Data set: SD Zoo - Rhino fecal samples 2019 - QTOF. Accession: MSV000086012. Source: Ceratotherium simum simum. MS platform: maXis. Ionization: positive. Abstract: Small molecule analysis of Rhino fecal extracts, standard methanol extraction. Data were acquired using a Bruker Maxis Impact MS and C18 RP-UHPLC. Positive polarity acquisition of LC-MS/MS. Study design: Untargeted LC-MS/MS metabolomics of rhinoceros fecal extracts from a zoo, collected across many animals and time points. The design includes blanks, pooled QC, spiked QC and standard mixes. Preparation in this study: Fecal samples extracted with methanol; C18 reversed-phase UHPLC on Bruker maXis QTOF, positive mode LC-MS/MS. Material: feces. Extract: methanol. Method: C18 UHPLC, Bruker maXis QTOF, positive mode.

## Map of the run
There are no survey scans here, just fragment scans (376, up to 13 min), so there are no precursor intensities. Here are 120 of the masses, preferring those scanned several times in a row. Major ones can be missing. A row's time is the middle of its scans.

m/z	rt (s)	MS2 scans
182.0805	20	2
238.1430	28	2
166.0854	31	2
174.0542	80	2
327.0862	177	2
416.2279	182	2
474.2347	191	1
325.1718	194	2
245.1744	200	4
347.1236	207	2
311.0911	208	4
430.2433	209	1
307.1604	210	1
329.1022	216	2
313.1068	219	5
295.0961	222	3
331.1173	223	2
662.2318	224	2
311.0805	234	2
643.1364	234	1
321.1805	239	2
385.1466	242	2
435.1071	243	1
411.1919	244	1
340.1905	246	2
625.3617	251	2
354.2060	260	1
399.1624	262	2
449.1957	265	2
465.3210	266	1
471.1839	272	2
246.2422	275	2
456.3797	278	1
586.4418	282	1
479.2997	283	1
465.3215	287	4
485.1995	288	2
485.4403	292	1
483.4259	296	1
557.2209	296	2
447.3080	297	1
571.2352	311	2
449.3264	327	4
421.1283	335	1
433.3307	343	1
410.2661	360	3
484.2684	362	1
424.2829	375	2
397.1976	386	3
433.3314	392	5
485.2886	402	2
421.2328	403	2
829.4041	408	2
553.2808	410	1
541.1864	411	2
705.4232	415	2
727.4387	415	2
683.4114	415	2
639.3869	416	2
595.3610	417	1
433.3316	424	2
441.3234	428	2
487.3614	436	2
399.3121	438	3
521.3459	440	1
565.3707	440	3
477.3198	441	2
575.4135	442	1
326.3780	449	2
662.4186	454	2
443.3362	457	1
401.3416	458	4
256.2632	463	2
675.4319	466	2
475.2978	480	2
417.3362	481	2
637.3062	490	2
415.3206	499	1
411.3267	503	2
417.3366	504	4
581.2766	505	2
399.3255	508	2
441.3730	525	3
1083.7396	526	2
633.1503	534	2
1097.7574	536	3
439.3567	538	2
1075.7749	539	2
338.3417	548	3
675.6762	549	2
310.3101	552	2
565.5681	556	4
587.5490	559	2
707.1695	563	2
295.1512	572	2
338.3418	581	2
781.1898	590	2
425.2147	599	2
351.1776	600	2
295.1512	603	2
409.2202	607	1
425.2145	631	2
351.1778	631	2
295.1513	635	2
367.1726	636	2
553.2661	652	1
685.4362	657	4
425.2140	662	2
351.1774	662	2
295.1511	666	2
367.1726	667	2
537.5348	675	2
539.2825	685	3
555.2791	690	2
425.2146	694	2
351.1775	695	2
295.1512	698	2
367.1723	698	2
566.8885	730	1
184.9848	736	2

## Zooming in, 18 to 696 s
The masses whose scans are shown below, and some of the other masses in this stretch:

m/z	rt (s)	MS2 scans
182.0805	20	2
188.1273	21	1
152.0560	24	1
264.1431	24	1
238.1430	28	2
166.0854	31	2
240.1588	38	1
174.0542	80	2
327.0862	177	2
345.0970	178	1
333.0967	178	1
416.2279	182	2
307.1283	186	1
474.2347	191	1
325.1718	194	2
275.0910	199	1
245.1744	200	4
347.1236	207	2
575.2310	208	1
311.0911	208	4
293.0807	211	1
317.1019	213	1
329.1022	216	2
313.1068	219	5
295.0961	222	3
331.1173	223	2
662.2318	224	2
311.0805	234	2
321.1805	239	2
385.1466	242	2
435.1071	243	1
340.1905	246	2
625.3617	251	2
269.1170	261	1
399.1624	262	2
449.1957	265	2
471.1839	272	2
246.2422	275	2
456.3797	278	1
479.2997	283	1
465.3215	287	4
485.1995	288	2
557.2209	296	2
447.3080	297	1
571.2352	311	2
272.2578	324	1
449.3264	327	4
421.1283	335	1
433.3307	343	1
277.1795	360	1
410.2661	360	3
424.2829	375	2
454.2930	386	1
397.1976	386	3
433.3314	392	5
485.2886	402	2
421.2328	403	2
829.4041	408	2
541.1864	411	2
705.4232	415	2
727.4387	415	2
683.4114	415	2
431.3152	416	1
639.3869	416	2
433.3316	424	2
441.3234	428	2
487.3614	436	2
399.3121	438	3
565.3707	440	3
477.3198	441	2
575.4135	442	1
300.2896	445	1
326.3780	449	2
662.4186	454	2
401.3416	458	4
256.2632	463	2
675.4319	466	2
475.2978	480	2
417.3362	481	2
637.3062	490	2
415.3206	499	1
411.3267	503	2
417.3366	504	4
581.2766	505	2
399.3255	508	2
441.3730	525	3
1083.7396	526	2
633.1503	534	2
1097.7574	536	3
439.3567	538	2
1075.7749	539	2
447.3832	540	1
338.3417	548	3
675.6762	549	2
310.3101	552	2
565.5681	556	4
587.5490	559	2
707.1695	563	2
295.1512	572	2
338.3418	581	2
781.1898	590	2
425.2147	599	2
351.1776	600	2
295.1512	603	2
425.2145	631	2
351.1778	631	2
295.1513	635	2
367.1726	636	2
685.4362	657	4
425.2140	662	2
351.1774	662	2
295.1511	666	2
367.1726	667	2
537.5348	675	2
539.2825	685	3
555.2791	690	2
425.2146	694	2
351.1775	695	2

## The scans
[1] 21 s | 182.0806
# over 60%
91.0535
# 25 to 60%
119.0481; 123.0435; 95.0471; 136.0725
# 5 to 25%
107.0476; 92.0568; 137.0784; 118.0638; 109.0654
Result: Level 2: Tyrosine | C9H11NO3 | [M+H]+ | NC(Cc1ccc(O)cc1)C(=O)O. Class: Organic acids and derivatives / Carboxylic acids and derivatives.
Peaks: 91.0535 C7H7+ benzyl/tropylium; 95.0471 C6H7O+ (*c1ccc(O)cc1); 107.0476 C7H7O+ hydroxybenzyl; 109.0654 C7H9O+ (*Cc1ccc(O)cc1); 119.0481 C8H7O+ (CH5NO2 lost)

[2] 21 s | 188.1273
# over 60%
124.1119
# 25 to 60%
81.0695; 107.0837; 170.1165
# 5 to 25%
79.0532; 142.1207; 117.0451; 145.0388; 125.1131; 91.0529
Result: Ion C9H18NO3+, likely [M+H]+ of C9H17NO3; structure open. Confidence 0.82.
Peaks: 79.0532 C6H7+; 81.0695 C6H9+; 91.0529 C7H7+; 107.0837 C8H11+; 124.1119 C8H14N+ (CH2O2 + H2O lost); 142.1207 C8H16NO+ (CH2O2 lost); 170.1165 C9H16NO2+ (H2O lost)

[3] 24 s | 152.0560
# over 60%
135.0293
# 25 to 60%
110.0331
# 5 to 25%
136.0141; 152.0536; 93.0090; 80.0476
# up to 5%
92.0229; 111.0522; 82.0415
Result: The ion is C5H6N5O+. Confidence 1.00.
Peaks: 92.0229 C4H2N3+ (CH4N2O lost); 93.0090 C4HN2O+ (CH5N3 lost); 110.0331 C4H4N3O+ (CH2N2 lost); 135.0293 C5H3N4O+ (NH3 lost)

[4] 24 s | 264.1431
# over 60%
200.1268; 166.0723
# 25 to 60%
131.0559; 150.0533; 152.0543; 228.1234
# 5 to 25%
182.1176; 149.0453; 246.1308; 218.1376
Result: Ion C11H22NO6+, likely [M+H]+ of C11H21NO6; structure open. Confidence 0.94.
Peaks: 150.0533 C8H8NO2+; 152.0543 C4H10NO5+; 182.1176 C10H16NO2+; 200.1268 C10H18NO3+ (CH2O2 + H2O lost); 218.1376 C10H20NO4+ (CH2O2 lost); 228.1234 C11H18NO4+ (2 H2O lost); 246.1308 C11H20NO5+ (H2O lost)
Possible structures for C11H21NO6 [M+H]+ (probability): CC(C)CC(NCC(=O)C(O)C(O)CO)C(=O)O: 12%; CC(C)CC(NCC1(O)OCC(O)C1O)C(=O)O (in silico): 11%; none of these: 77%

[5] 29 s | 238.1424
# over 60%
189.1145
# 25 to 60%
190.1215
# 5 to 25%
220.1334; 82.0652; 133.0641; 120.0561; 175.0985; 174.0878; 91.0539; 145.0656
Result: Ion C13H20NO3+, likely [M+H]+ of C13H19NO3; structure open. Confidence 0.90.
Peaks: 82.0652 C5H8N+; 91.0539 C7H7+; 133.0641 C9H9O+; 190.1215 C12H16NO+ (CH4O2 lost); 220.1334 C13H18NO2+ (H2O lost)

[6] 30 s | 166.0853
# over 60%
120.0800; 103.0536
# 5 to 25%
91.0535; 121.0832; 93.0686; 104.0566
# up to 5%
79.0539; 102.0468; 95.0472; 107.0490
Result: C9H11NO2, seen as [M+H]+. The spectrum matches Phenylalanine, NC(Cc1ccccc1)C(=O)O (MSI level 2). Class: Carboxylic acids and derivatives.
Peaks: 79.0539 C6H7+ (*c1ccccc1); 91.0535 C7H7+ benzyl/tropylium; 93.0686 C7H9+ (*Cc1ccccc1); 95.0472 C6H7O+ (C3H5NO lost); 103.0536 C8H7+ (CH5NO2 lost); 107.0490 C7H7O+ (C2H5NO lost); 120.0800 C8H10N+ phenylalanine immonium

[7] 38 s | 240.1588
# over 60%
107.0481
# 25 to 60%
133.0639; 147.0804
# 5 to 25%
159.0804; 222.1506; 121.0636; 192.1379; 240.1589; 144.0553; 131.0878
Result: Ion C13H22NO3+, likely [M+H]+ of C13H21NO3; structure open. Confidence 0.96.
Peaks: 107.0481 C7H7O+; 121.0636 C8H9O+; 147.0804 C10H11O+; 159.0804 C11H11O+; 192.1379 C12H18NO+ (CH4O2 lost); 240.1589 precursor

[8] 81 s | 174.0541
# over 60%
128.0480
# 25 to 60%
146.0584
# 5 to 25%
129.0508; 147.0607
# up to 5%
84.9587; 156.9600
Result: The ion is C10H8NO2+. Confidence 1.00. Likely class: Indoles and derivatives.
Peaks: 128.0480 C9H6N+ (CH2O2 lost); 146.0584 C9H8NO+ (CO lost)

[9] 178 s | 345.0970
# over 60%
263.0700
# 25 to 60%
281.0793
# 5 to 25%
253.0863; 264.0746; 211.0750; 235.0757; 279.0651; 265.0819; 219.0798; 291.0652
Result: Ion C18H17O7+, likely [M+H]+ of C18H16O7; structure open. Confidence 0.99.
Peaks: 211.0750 C14H11O2+; 219.0798 C16H11O+; 235.0757 C16H11O2+; 253.0863 C16H13O3+ (C2H4O4 lost); 263.0700 C17H11O3+; 265.0819 C17H13O3+ (CH4O4 lost); 279.0651 C17H11O4+; 281.0793 C17H13O4+ (CH2O2 + H2O lost); 291.0652 C18H11O4+ (3 H2O lost)

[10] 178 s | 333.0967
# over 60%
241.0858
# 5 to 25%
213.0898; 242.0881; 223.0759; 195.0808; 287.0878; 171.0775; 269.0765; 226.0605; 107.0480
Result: Ion C17H17O7+, likely [M+H]+ of C17H16O7; structure open. Confidence 0.96.
Peaks: 107.0480 C7H7O+; 171.0775 C12H11O+; 195.0808 C14H11O+; 213.0898 C14H13O2+; 223.0759 C15H11O2+; 241.0858 C15H13O3+ (C2H4O4 lost); 269.0765 C16H13O4+ (CH2O2 + H2O lost); 287.0878 C16H15O5+ (CH2O2 lost)

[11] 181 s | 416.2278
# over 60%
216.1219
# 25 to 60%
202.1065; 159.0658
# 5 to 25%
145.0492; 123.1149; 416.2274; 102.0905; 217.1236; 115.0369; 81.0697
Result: Ion C20H34NO8+, likely [M+H]+ of C20H33NO8; structure open. Confidence 0.96.
Peaks: 81.0697 C6H9+; 102.0905 C5H12NO+; 115.0369 C5H7O3+; 123.1149 C9H15+; 145.0492 C6H9O4+; 159.0658 C7H11O4+; 202.1065 C9H16NO4+; 216.1219 C10H18NO4+; 416.2274 precursor
Possible structures for C20H33NO8 [M+H]+ (probability): COC(=O)CCC(=O)OCCN1C(C)(C)CC(OC(=O)CCC(=O)O)CC1(C)C (in silico): 17%; none of these: 83%

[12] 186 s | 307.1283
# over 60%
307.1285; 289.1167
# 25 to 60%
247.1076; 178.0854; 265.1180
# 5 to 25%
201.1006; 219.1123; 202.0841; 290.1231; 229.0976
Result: The ion is C15H19N2O5+. Confidence 0.98.
Peaks: 178.0854 C10H12NO2+; 201.1006 C12H13N2O+; 202.0841 C12H12NO2+; 219.1123 C12H15N2O2+ (C3H4O3 lost); 229.0976 C13H13N2O2+ (C2H6O3 lost); 247.1076 C13H15N2O3+ (C2H4O2 lost); 265.1180 C13H17N2O4+ (C2H2O lost); 289.1167 C15H17N2O4+ (H2O lost); 307.1285 precursor

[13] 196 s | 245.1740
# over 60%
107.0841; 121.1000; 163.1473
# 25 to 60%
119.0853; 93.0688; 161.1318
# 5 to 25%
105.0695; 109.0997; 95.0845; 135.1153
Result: Ion C13H25O4+, likely [M+H]+ of C13H24O4; structure open. Confidence 0.95.
Peaks: 93.0688 C7H9+; 95.0845 C7H11+; 105.0695 C8H9+; 107.0841 C8H11+; 109.0997 C8H13+; 119.0853 C9H11+; 121.1000 C9H13+; 135.1153 C10H15+; 161.1318 C12H17+; 163.1473 C12H19+

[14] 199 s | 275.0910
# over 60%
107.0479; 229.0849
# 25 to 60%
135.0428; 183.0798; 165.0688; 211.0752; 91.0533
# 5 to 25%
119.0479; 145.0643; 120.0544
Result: Ion C15H15O5+, likely [M+H]+ of C15H14O5; structure open. Confidence 0.98.
Peaks: 91.0533 C7H7+; 107.0479 C7H7O+; 119.0479 C8H7O+; 135.0428 C8H7O2+; 145.0643 C10H9O+; 165.0688 C13H9+; 183.0798 C13H11O+ (C2H4O4 lost); 211.0752 C14H11O2+ (CH2O2 + H2O lost); 229.0849 C14H13O3+ (CH2O2 lost)
Possible structures for C15H14O5 [M+H]+ (probability): O=C(O)C(Cc1ccc(O)cc1)c1cc(O)cc(O)c1 (in silico): 6%; 3-(2,4-dihydroxyphenyl)-2-(4-hydroxyphenyl)propanoic acid, O=C(O)C(Cc1ccc(O)cc1O)c1ccc(O)cc1: 3%; O=C(O)C(Cc1cccc(O)c1)c1cc(O)cc(O)c1 (in silico): 3%; none of these: 88%

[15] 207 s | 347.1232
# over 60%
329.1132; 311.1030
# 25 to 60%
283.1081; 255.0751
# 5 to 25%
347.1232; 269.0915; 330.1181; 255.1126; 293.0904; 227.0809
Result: Ion C17H19N2O6+, likely [M+H]+ of C17H18N2O6; structure open. Confidence 0.94.
Peaks: 227.0809 C13H11N2O2+; 255.0751 C14H11N2O3+ (C3H8O3 lost); 255.1126 C15H15N2O2+ (C2H4O4 lost); 269.0915 C15H13N2O3+ (C2H6O3 lost); 283.1081 C16H15N2O3+ (CH2O2 + H2O lost); 293.0904 C17H13N2O3+ (3 H2O lost); 311.1030 C17H15N2O4+ (2 H2O lost); 329.1132 C17H17N2O5+ (H2O lost); 347.1232 precursor

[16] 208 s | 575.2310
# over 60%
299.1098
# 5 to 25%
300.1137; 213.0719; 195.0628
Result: The ion is C24H40NaO14+. Confidence 0.98.
Peaks: 213.0719 C8H14NaO5+

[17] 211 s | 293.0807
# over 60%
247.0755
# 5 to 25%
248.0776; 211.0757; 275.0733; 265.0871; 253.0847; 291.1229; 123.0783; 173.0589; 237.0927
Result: The ion is C18H13O4+. Confidence 1.00.
Peaks: 173.0589 C11H9O2+; 211.0757 C14H11O2+ (C4H2O2 lost); 247.0755 C17H11O2+ (CH2O2 lost)
Possible structures for C18H12O4 [M+H]+ (probability): 2,3-bis(4-hydroxyphenyl)cyclohexa-2,5-diene-1,4-dione, O=C1C=CC(=O)C(c2ccc(O)cc2)=C1c1ccc(O)cc1: 6%; 4,5,9-trihydroxy-2-methylbenzo[b]fluoren-10-one, Cc1cc(O)c2c(c1)C=C1C(=O)c3c(O)cccc3C(O)=C12: 4%; none of these: 90%

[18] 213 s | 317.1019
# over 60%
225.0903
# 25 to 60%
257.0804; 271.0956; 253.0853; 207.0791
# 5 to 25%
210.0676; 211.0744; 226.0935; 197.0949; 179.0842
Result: Ion C17H17O6+, likely [M+H]+ of C17H16O6; structure open. Confidence 0.95.
Peaks: 179.0842 C14H11+; 197.0949 C14H13O+; 207.0791 C15H11O+; 211.0744 C14H11O2+; 225.0903 C15H13O2+ (C2H4O4 lost); 253.0853 C16H13O3+ (CH2O2 + H2O lost); 257.0804 C15H13O4+ (C2H4O2 lost); 271.0956 C16H15O4+ (CH2O2 lost)
Possible structures for C17H16O6 [M+H]+ (probability): O=C(O)Cc1cc(Cc2ccc(O)c(CC(=O)O)c2)ccc1O: 8%; O=C(O)CCc1ccc(O)c(-c2cc(CC(=O)O)ccc2O)c1 (in silico): 3%; none of these: 89%

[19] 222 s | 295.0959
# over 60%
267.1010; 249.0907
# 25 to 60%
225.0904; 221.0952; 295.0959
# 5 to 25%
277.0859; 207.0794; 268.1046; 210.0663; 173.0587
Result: The ion is C18H15O4+. Confidence 1.00.
Peaks: 173.0587 C11H9O2+; 207.0794 C15H11O+ (C3H4O3 lost); 221.0952 C16H13O+ (C2H2O3 lost); 225.0904 C15H13O2+ (C3H2O2 lost); 249.0907 C17H13O2+ (CH2O2 lost); 267.1010 C17H15O3+ (CO lost); 277.0859 C18H13O3+ (H2O lost); 295.0959 precursor

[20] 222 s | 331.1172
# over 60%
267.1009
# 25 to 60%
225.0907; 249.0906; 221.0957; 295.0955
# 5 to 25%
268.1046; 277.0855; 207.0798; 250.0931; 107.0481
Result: Ion C18H19O6+, likely [M+H]+ of C18H18O6; structure open. Confidence 1.00.
Peaks: 107.0481 C7H7O+; 207.0798 C15H11O+; 221.0957 C16H13O+; 225.0907 C15H13O2+; 249.0906 C17H13O2+; 267.1009 C17H15O3+ (CH2O2 + H2O lost); 277.0855 C18H13O3+ (3 H2O lost); 295.0955 C18H15O4+ (2 H2O lost)

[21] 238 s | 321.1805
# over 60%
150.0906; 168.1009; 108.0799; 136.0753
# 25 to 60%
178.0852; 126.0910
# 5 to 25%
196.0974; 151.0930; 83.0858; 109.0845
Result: Ion C17H25N2O4+, likely [M+H]+ of C17H24N2O4; structure open. Confidence 0.90.
Peaks: 83.0858 C6H11+; 108.0799 C7H10N+; 126.0910 C7H12NO+; 136.0753 C8H10NO+; 150.0906 C9H12NO+; 168.1009 C9H14NO2+; 178.0852 C10H12NO2+; 196.0974 C10H14NO3+

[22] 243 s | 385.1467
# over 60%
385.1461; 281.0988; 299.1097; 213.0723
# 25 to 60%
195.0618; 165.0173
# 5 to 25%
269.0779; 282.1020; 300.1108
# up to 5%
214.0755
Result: [M+Na]+ of C16H26O9, probably CC(O)CC(=O)OC(C)CC(=O)OC(C)CC(=O)OC(C)CC(=O)O. Confidence 0.76. Likely class: Carboxylic acids and derivatives.
Peaks: 165.0173 C8H5O4+; 385.1461 precursor
Possible structures for C16H26O9 [M+Na]+ (probability): CC(O)CC(=O)OC(C)CC(=O)OC(C)CC(=O)OC(C)CC(=O)O: 76%; none of these: 24%

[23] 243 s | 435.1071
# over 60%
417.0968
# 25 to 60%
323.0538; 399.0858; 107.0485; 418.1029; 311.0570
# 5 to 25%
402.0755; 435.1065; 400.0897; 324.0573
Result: Ion C24H19O8+, likely [M+H]+ of C24H18O8; structure open. Confidence 0.92.
Peaks: 107.0485 C7H7O+; 323.0538 C18H11O6+; 399.0858 C24H15O6+ (2 H2O lost); 417.0968 C24H17O7+ (H2O lost); 435.1065 precursor

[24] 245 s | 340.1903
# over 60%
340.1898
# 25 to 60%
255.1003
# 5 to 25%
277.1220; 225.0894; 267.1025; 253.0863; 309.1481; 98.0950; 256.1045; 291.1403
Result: The ion is C21H26NO3+. Confidence 0.99.
Peaks: 98.0950 C6H12N+; 225.0894 C15H13O2+; 253.0863 C16H13O3+ (C5H13N lost); 255.1003 C16H15O3+ (C5H11N lost); 267.1025 C17H15O3+ (C4H11N lost); 277.1220 C19H17O2+; 309.1481 C20H21O3+ (CH5N lost); 340.1898 precursor

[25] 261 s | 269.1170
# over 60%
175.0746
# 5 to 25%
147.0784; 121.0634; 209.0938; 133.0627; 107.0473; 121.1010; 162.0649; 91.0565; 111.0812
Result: The ion is C17H17O3+. Confidence 1.00.
Peaks: 107.0473 C7H7O+; 111.0812 C7H11O+; 121.0634 C8H9O+; 121.1010 C9H13+; 133.0627 C9H9O+; 147.0784 C10H11O+; 175.0746 C11H11O2+ (C6H6O lost); 209.0938 C15H13O+ (C2H4O2 lost)

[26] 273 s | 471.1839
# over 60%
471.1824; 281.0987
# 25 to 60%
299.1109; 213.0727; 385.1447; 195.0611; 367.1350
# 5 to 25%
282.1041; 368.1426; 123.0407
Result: [M+Na]+ of C20H32O11, probably CC(O)CC(=O)OC(C)CC(=O)OC(C)CC(=O)OC(C)CC(=O)OC(C)CC(=O)O. Confidence 0.76. Likely class: Carboxylic acids and derivatives.
Peaks: 195.0611 C8H12NaO4+; 471.1824 precursor
Possible structures for C20H32O11 [M+Na]+ (probability): CC(O)CC(=O)OC(C)CC(=O)OC(C)CC(=O)OC(C)CC(=O)OC(C)CC(=O)O: 76%; none of these: 24%

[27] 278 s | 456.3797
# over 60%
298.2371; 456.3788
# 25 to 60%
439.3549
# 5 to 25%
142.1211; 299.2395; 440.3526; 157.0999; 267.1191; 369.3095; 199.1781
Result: Ion C25H50N3O4+, likely [M+H]+ of C25H49N3O4; structure open. Confidence 0.84.
Peaks: 142.1211 C8H16NO+; 157.0999 C12H13+; 199.1781 C11H23N2O+; 298.2371 C17H32NO3+; 369.3095 C21H41N2O3+ (C4H9NO lost); 439.3549 C25H47N2O4+ (NH3 lost); 456.3788 precursor

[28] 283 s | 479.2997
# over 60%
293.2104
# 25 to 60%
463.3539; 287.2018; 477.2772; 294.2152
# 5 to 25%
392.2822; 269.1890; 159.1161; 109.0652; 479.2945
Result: Tentative composition C27H43O7+. Confidence 0.55.
Peaks: 109.0652 C7H9O+; 159.1161 C12H15+; 269.1890 C19H25O+; 287.2018 C19H27O2+; 293.2104 C18H29O3+; 479.2945 precursor

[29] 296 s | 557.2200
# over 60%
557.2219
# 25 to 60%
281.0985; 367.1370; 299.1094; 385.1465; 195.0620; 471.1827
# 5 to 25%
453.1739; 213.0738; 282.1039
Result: [M+Na]+ of C24H38O13, probably CC(O)CC(=O)OC(C)CC(=O)OC(C)CC(=O)OC(C)CC(=O)OC(C)CC(=O)OC(C)CC(=O)O. Confidence 0.78. Likely class: Carboxylic acids and derivatives.
Possible structures for C24H38O13 [M+Na]+ (probability): CC(O)CC(=O)OC(C)CC(=O)OC(C)CC(=O)OC(C)CC(=O)OC(C)CC(=O)OC(C)CC(=O)O: 78%; none of these: 22%

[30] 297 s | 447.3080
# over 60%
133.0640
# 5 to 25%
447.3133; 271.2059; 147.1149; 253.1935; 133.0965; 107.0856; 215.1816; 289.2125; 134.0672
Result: Tentative composition C27H43O5+. This spectrum alone may not be enough to confirm it. Confidence 0.55.
Peaks: 107.0856 C8H11+; 133.0640 C9H9O+; 147.1149 C11H15+; 253.1935 C19H25+; 271.2059 C19H27O+; 289.2125 C19H29O2+

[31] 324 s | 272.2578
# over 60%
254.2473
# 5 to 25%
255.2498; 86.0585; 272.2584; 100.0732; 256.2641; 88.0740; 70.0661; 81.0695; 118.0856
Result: Ion C16H34NO2+, likely [M+H]+ of C16H33NO2; structure open. Confidence 0.80.
Peaks: 70.0661 C4H8N+; 81.0695 C6H9+; 86.0585 C4H8NO+; 88.0740 C4H10NO+; 118.0856 C5H12NO2+; 254.2473 C16H32NO+ (H2O lost); 272.2584 precursor
Possible structures for C16H33NO2 [M+H]+ (probability): CCCCCCCCCCCCN1CCOC(O)C1 (in silico): 11%; none of these: 89%

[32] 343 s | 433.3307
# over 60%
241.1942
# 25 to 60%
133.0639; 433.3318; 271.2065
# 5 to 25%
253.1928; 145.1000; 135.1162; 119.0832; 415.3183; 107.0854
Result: Tentative composition C27H45O4+. Confidence 0.89.
Peaks: 107.0854 C8H11+; 119.0832 C9H11+; 133.0639 C9H9O+; 135.1162 C10H15+; 145.1000 C11H13+; 241.1942 C18H25+; 271.2065 C19H27O+; 415.3183 C27H43O3+ (H2O lost); 433.3318 precursor

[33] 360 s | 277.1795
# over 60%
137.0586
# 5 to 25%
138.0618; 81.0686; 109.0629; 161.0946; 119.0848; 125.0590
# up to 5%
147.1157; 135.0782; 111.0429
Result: The ion is C17H25O3+. Confidence 1.00.
Peaks: 81.0686 C6H9+; 109.0629 C7H9O+; 111.0429 C6H7O2+; 119.0848 C9H11+; 125.0590 C7H9O2+; 135.0782 C9H11O+; 137.0586 C8H9O2+; 147.1157 C11H15+; 161.0946 C11H13O+

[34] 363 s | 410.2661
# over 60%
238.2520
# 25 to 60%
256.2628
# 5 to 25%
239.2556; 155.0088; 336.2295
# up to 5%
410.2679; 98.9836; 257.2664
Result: Lipid LPE O-14:1 (C19H40NO6P, [M+H]+); chains and positions are not fixed. Confidence 0.93.
Peaks: 155.0088 C3H8O5P+; 238.2520 C16H32N+; 256.2628 C16H34NO+; 336.2295 C16H35NO4P+ (C3H6O2 lost); 410.2679 precursor

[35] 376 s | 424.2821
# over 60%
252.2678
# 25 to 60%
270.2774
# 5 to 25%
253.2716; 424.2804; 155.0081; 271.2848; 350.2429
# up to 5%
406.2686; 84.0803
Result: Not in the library, but it fragments like LPE O-16:1 offset by -14.0157 = -CH2. Ion C20H43NO6P+, neutral C20H42NO6P. Suggests one CH2 fewer (demethylated form or lower homolog). The scaffold is a hypothesis.
Peaks: 84.0803 C5H10N+; 155.0081 C3H8O5P+; 252.2678 C17H34N+; 270.2774 C17H36NO+; 350.2429 C17H37NO4P+ (C3H6O2 lost); 406.2686 C20H41NO5P+ (H2O lost); 424.2804 precursor

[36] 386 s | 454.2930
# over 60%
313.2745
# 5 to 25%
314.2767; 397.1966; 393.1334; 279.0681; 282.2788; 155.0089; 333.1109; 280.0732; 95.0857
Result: [M+H]+ of LPE 16:0, C21H44NO7P (rule-based lipid annotation).
Peaks: 95.0857 C7H11+; 155.0089 C3H8O5P+; 282.2788 C18H36NO+; 313.2745 C19H37O3+

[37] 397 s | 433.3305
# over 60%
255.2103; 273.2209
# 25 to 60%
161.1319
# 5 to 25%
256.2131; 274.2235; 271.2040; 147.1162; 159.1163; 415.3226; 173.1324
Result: Ion C27H45O4+, likely [M+H]+ of C27H44O4; structure open. Confidence 0.96.
Peaks: 147.1162 C11H15+; 159.1163 C12H15+; 161.1319 C12H17+; 173.1324 C13H17+; 255.2103 C19H27+; 271.2040 C19H27O+; 273.2209 C19H29O+

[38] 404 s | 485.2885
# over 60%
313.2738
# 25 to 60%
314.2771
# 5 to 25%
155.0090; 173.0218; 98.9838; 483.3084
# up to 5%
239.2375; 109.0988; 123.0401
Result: Tentative: LPG 16:0 (C22H45O9P, [M+H]+).
Peaks: 109.0988 C8H13+; 155.0090 C3H8O5P+; 239.2375 C16H31O+; 313.2738 C19H37O3+

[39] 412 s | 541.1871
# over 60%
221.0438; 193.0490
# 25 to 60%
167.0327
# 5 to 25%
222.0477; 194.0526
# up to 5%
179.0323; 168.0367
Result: Candidate ion formulas, none certain: C20H33N2O15+ 0.12. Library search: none.

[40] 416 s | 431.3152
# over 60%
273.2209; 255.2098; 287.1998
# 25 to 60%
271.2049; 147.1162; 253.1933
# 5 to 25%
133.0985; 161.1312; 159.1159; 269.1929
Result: Tentative composition C27H43O4+. This scan alone may not settle the call. Confidence 0.88.
Peaks: 133.0985 C10H13+; 147.1162 C11H15+; 159.1159 C12H15+; 161.1312 C12H17+; 253.1933 C19H25+; 255.2098 C19H27+; 271.2049 C19H27O+; 273.2209 C19H29O+; 287.1998 C19H27O2+

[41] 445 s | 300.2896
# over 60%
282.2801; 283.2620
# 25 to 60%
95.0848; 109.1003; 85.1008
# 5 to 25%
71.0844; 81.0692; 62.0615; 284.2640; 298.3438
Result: Level 3: C18H37NO2 | [M+H]+ | Palmitoylethanolamide or isomer | C(CCCCCCCCCCCCC)CC(=O)NCCO Shorthand NAE 16:0. Chain, branch and double-bond positions are not determined. Compound class: Organic acids and derivatives > Carboximidic acids and derivatives.
Peaks: 71.0844 C5H11+; 85.1008 C6H13+; 282.2801 C18H36NO+ (H2O lost); 283.2620 C18H35O2+ (NH3 lost)

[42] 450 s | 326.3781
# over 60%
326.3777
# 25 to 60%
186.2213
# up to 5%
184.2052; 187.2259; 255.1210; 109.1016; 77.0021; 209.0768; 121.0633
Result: [M]+ of C22H48N: Didecyl-dimethylammonium, CCCCCCCCCC[N+](C)(C)CCCCCCCCCC, or an isomer much like it. Confidence 0.95. Likely class: Organonitrogen compounds.
Peaks: 184.2052 C12H26N+; 186.2213 C12H28N+; 326.3777 precursor

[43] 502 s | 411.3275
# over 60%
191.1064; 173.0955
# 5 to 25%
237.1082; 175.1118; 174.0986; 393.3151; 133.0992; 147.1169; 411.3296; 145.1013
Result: The ion is C28H43O2+. Confidence 0.91. Likely class: Steroids and steroid derivatives.
Peaks: 133.0992 C10H13+; 145.1013 C11H13+; 147.1169 C11H15+; 173.0955 C12H13O+; 175.1118 C12H15O+; 191.1064 C12H15O2+; 393.3151 C28H41O+ (H2O lost)

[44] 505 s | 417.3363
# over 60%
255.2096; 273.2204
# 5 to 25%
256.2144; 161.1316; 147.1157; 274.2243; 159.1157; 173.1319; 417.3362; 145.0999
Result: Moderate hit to Tigogenin, CC1CCC2(OC1)OC1CC3C4CCC5CC(O)CCC5(C)C4CCC3(C)C1C2C; C27H44O3 as [M+H]+. The formula is firmer than the structure.
Peaks: 145.0999 C11H13+; 147.1157 C11H15+; 159.1157 C12H15+; 161.1316 C12H17+; 173.1319 C13H17+; 255.2096 C19H27+; 273.2204 C19H29O+; 417.3362 precursor

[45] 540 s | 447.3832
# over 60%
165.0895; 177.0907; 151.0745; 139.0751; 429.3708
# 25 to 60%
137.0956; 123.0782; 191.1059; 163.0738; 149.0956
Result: The ion is C29H51O3+. Confidence 1.00.
Peaks: 123.0782 C8H11O+; 137.0956 C9H13O+; 139.0751 C8H11O2+; 149.0956 C10H13O+; 151.0745 C9H11O2+; 163.0738 C10H11O2+; 165.0895 C10H13O2+; 177.0907 C11H13O2+; 191.1059 C12H15O2+; 429.3708 C29H49O2+ (H2O lost)

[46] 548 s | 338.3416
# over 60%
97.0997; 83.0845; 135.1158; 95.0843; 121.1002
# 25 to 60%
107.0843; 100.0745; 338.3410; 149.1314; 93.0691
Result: The ion is C22H44NO+. Confidence 1.00.
Peaks: 83.0845 C6H11+; 93.0691 C7H9+; 95.0843 C7H11+; 97.0997 C7H13+; 100.0745 C5H10NO+; 107.0843 C8H11+; 121.1002 C9H13+; 135.1158 C10H15+; 149.1314 C11H17+; 338.3410 precursor

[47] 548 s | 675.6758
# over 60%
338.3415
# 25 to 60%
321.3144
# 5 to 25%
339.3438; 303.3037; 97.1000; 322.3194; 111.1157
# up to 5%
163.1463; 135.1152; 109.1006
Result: The ion is C44H87N2O2+. Confidence 0.99.
Peaks: 97.1000 C7H13+; 109.1006 C8H13+; 111.1157 C8H15+; 135.1152 C10H15+; 163.1463 C12H19+; 303.3037 C22H39+; 321.3144 C22H41O+; 338.3415 C22H44NO+

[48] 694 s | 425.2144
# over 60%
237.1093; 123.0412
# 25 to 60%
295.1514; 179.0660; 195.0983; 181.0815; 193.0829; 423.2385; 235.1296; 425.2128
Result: Ion C20H34NaO8+, likely [M+Na]+ of C20H34O8; structure open. Confidence 0.90.
Peaks: 179.0660 C8H12NaO3+; 181.0815 C8H14NaO3+; 425.2128 precursor

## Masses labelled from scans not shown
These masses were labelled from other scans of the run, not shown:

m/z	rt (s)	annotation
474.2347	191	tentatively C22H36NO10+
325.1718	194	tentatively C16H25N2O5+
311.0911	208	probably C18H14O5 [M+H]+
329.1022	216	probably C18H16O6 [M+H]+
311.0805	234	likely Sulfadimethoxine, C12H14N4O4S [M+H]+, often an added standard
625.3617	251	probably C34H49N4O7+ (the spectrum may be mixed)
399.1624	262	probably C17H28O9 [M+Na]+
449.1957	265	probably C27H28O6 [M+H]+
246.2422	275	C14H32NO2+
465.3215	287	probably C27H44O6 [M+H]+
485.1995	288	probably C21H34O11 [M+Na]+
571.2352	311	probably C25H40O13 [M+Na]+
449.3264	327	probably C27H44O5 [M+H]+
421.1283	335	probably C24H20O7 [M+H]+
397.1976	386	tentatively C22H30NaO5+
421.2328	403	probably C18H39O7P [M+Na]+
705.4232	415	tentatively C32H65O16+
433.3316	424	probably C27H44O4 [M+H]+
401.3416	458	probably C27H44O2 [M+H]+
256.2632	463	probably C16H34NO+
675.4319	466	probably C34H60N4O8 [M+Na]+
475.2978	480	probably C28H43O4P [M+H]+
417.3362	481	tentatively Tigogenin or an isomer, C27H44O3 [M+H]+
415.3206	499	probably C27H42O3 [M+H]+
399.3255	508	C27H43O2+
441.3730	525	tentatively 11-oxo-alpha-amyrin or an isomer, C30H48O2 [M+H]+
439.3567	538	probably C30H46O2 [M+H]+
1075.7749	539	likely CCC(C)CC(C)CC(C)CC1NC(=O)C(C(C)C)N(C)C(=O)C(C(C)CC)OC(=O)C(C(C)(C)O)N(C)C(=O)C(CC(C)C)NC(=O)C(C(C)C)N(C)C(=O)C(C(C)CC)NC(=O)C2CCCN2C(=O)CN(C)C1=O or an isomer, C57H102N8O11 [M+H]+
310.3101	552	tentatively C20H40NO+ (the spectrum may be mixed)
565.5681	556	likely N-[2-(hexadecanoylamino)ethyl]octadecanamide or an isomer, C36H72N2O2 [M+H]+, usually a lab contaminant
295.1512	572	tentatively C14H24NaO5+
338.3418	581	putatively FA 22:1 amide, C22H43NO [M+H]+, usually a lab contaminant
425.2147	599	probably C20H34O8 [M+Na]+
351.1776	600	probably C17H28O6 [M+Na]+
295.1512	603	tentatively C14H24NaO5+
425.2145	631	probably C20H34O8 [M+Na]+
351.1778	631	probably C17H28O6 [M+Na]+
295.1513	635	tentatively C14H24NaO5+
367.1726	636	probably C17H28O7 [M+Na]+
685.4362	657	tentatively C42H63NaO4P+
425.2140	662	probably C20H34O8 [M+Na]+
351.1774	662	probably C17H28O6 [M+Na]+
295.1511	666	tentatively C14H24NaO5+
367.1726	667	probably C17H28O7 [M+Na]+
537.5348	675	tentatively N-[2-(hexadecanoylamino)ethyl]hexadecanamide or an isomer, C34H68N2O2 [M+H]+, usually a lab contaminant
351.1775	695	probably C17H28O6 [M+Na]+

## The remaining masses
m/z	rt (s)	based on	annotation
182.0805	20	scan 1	putatively Tyrosine, C9H11NO3 [M+H]+
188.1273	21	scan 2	probably C9H17NO3 [M+H]+
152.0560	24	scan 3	C5H6N5O+
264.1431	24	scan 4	probably C11H21NO6 [M+H]+
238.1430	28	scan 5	probably C13H19NO3 [M+H]+
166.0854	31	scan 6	putatively Phenylalanine, C9H11NO2 [M+H]+
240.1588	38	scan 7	probably C13H21NO3 [M+H]+
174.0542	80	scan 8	C10H8NO2+
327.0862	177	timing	probably [M+H-H2O]+ of the molecule that gives 345.0970 (C18H16O7)
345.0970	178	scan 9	probably C18H16O7 [M+H]+
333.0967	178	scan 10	probably C17H16O7 [M+H]+
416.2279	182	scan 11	probably C20H33NO8 [M+H]+
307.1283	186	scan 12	C15H19N2O5+
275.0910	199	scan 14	probably C15H14O5 [M+H]+
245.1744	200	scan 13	probably C13H24O4 [M+H]+
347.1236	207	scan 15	probably C17H18N2O6 [M+H]+
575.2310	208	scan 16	C24H40NaO14+
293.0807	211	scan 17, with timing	probably [M+H-H2O]+ of the molecule that gives 311.0911 (C18H14O5)
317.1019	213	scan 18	probably C17H16O6 [M+H]+
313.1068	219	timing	probably [M+H-H2O]+ of the molecule that gives 331.1173 (C18H18O6)
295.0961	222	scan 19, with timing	probably [M+H-2H2O]+ of the molecule that gives 331.1173 (C18H18O6)
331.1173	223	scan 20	probably C18H18O6 [M+H]+
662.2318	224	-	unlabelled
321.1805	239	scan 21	probably C17H24N2O4 [M+H]+
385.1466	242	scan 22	likely CC(O)CC(=O)OC(C)CC(=O)OC(C)CC(=O)OC(C)CC(=O)O, C16H26O9 [M+Na]+
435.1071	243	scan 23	probably C24H18O8 [M+H]+
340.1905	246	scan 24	C21H26NO3+
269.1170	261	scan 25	C17H17O3+
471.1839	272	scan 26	likely CC(O)CC(=O)OC(C)CC(=O)OC(C)CC(=O)OC(C)CC(=O)OC(C)CC(=O)O, C20H32O11 [M+Na]+
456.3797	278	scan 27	probably C25H49N3O4 [M+H]+
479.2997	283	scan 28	tentatively C27H43O7+
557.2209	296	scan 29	likely CC(O)CC(=O)OC(C)CC(=O)OC(C)CC(=O)OC(C)CC(=O)OC(C)CC(=O)OC(C)CC(=O)O, C24H38O13 [M+Na]+, usually a lab contaminant
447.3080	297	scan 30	tentatively C27H43O5+
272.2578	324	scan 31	probably C16H33NO2 [M+H]+
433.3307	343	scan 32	tentatively C27H45O4+
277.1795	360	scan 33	C17H25O3+
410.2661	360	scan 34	LPE O-14:1, C19H40NO6P [M+H]+
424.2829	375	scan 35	C20H43NO6P+
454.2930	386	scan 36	LPE 16:0, C21H44NO7P [M+H]+
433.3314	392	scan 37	probably C27H44O4 [M+H]+
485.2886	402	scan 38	tentatively LPG 16:0 or an isomer, C22H45O9P [M+H]+
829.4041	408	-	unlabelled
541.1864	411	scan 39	unlabelled
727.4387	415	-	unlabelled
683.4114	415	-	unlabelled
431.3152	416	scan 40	tentatively C27H43O4+
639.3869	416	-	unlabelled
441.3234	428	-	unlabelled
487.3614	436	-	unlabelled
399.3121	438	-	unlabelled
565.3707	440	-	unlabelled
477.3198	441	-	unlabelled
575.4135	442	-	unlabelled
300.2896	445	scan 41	tentatively Palmitoylethanolamide or an isomer, C18H37NO2 [M+H]+
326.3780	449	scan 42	Didecyl-dimethylammonium or an isomer, C22H48N [M]+, usually a lab contaminant
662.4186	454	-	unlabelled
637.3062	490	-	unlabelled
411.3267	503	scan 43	C28H43O2+
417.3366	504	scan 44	tentatively Tigogenin or an isomer, C27H44O3 [M+H]+
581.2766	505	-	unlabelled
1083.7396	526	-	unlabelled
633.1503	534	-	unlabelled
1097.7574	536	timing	probably [M+Na]+ of the molecule that gives 1075.7749 (C57H102N8O11)
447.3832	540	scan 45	C29H51O3+
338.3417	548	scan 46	C22H44NO+
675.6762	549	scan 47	C44H87N2O2+
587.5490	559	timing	probably [M+Na]+ of the molecule that gives 565.5681 (likely N-[2-(hexadecanoylamino)ethyl]octadecanamide or an isomer), usually a lab contaminant
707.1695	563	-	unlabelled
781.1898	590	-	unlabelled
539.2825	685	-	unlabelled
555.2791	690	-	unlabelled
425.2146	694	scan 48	probably C20H34O8 [M+Na]+

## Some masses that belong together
- At 178 s, 2 masses probably come from one molecule, C18H16O7: 345.0970 [M+H]+ and 327.0862 [M+H-H2O]+.
- At 208 s, 2 masses probably come from one molecule, C18H14O5: 311.0911 [M+H]+ and 293.0807 [M+H-H2O]+.
- At 223 s, 3 masses probably come from one molecule, C18H18O6: 331.1173 [M+H]+, 313.1068 [M+H-H2O]+ and 295.0961 [M+H-2H2O]+.
- At 539 s, 2 masses probably come from one molecule, likely CCC(C)CC(C)CC(C)CC1NC(=O)C(C(C)C)N(C)C(=O)C(C(C)CC)OC(=O)C(C(C)(C)O)N(C)C(=O)C(CC(C)C)NC(=O)C(C(C)C)N(C)C(=O)C(C(C)CC)NC(=O)C2CCCN2C(=O)CN(C)C1=O or an isomer (C57H102N8O11): 1075.7749 [M+H]+ and 1097.7574 [M+Na]+.
- At 556 s, 2 masses probably come from one molecule, likely N-[2-(hexadecanoylamino)ethyl]octadecanamide or an isomer (C36H72N2O2), usually a lab contaminant: 565.5681 [M+H]+ and 587.5490 [M+Na]+.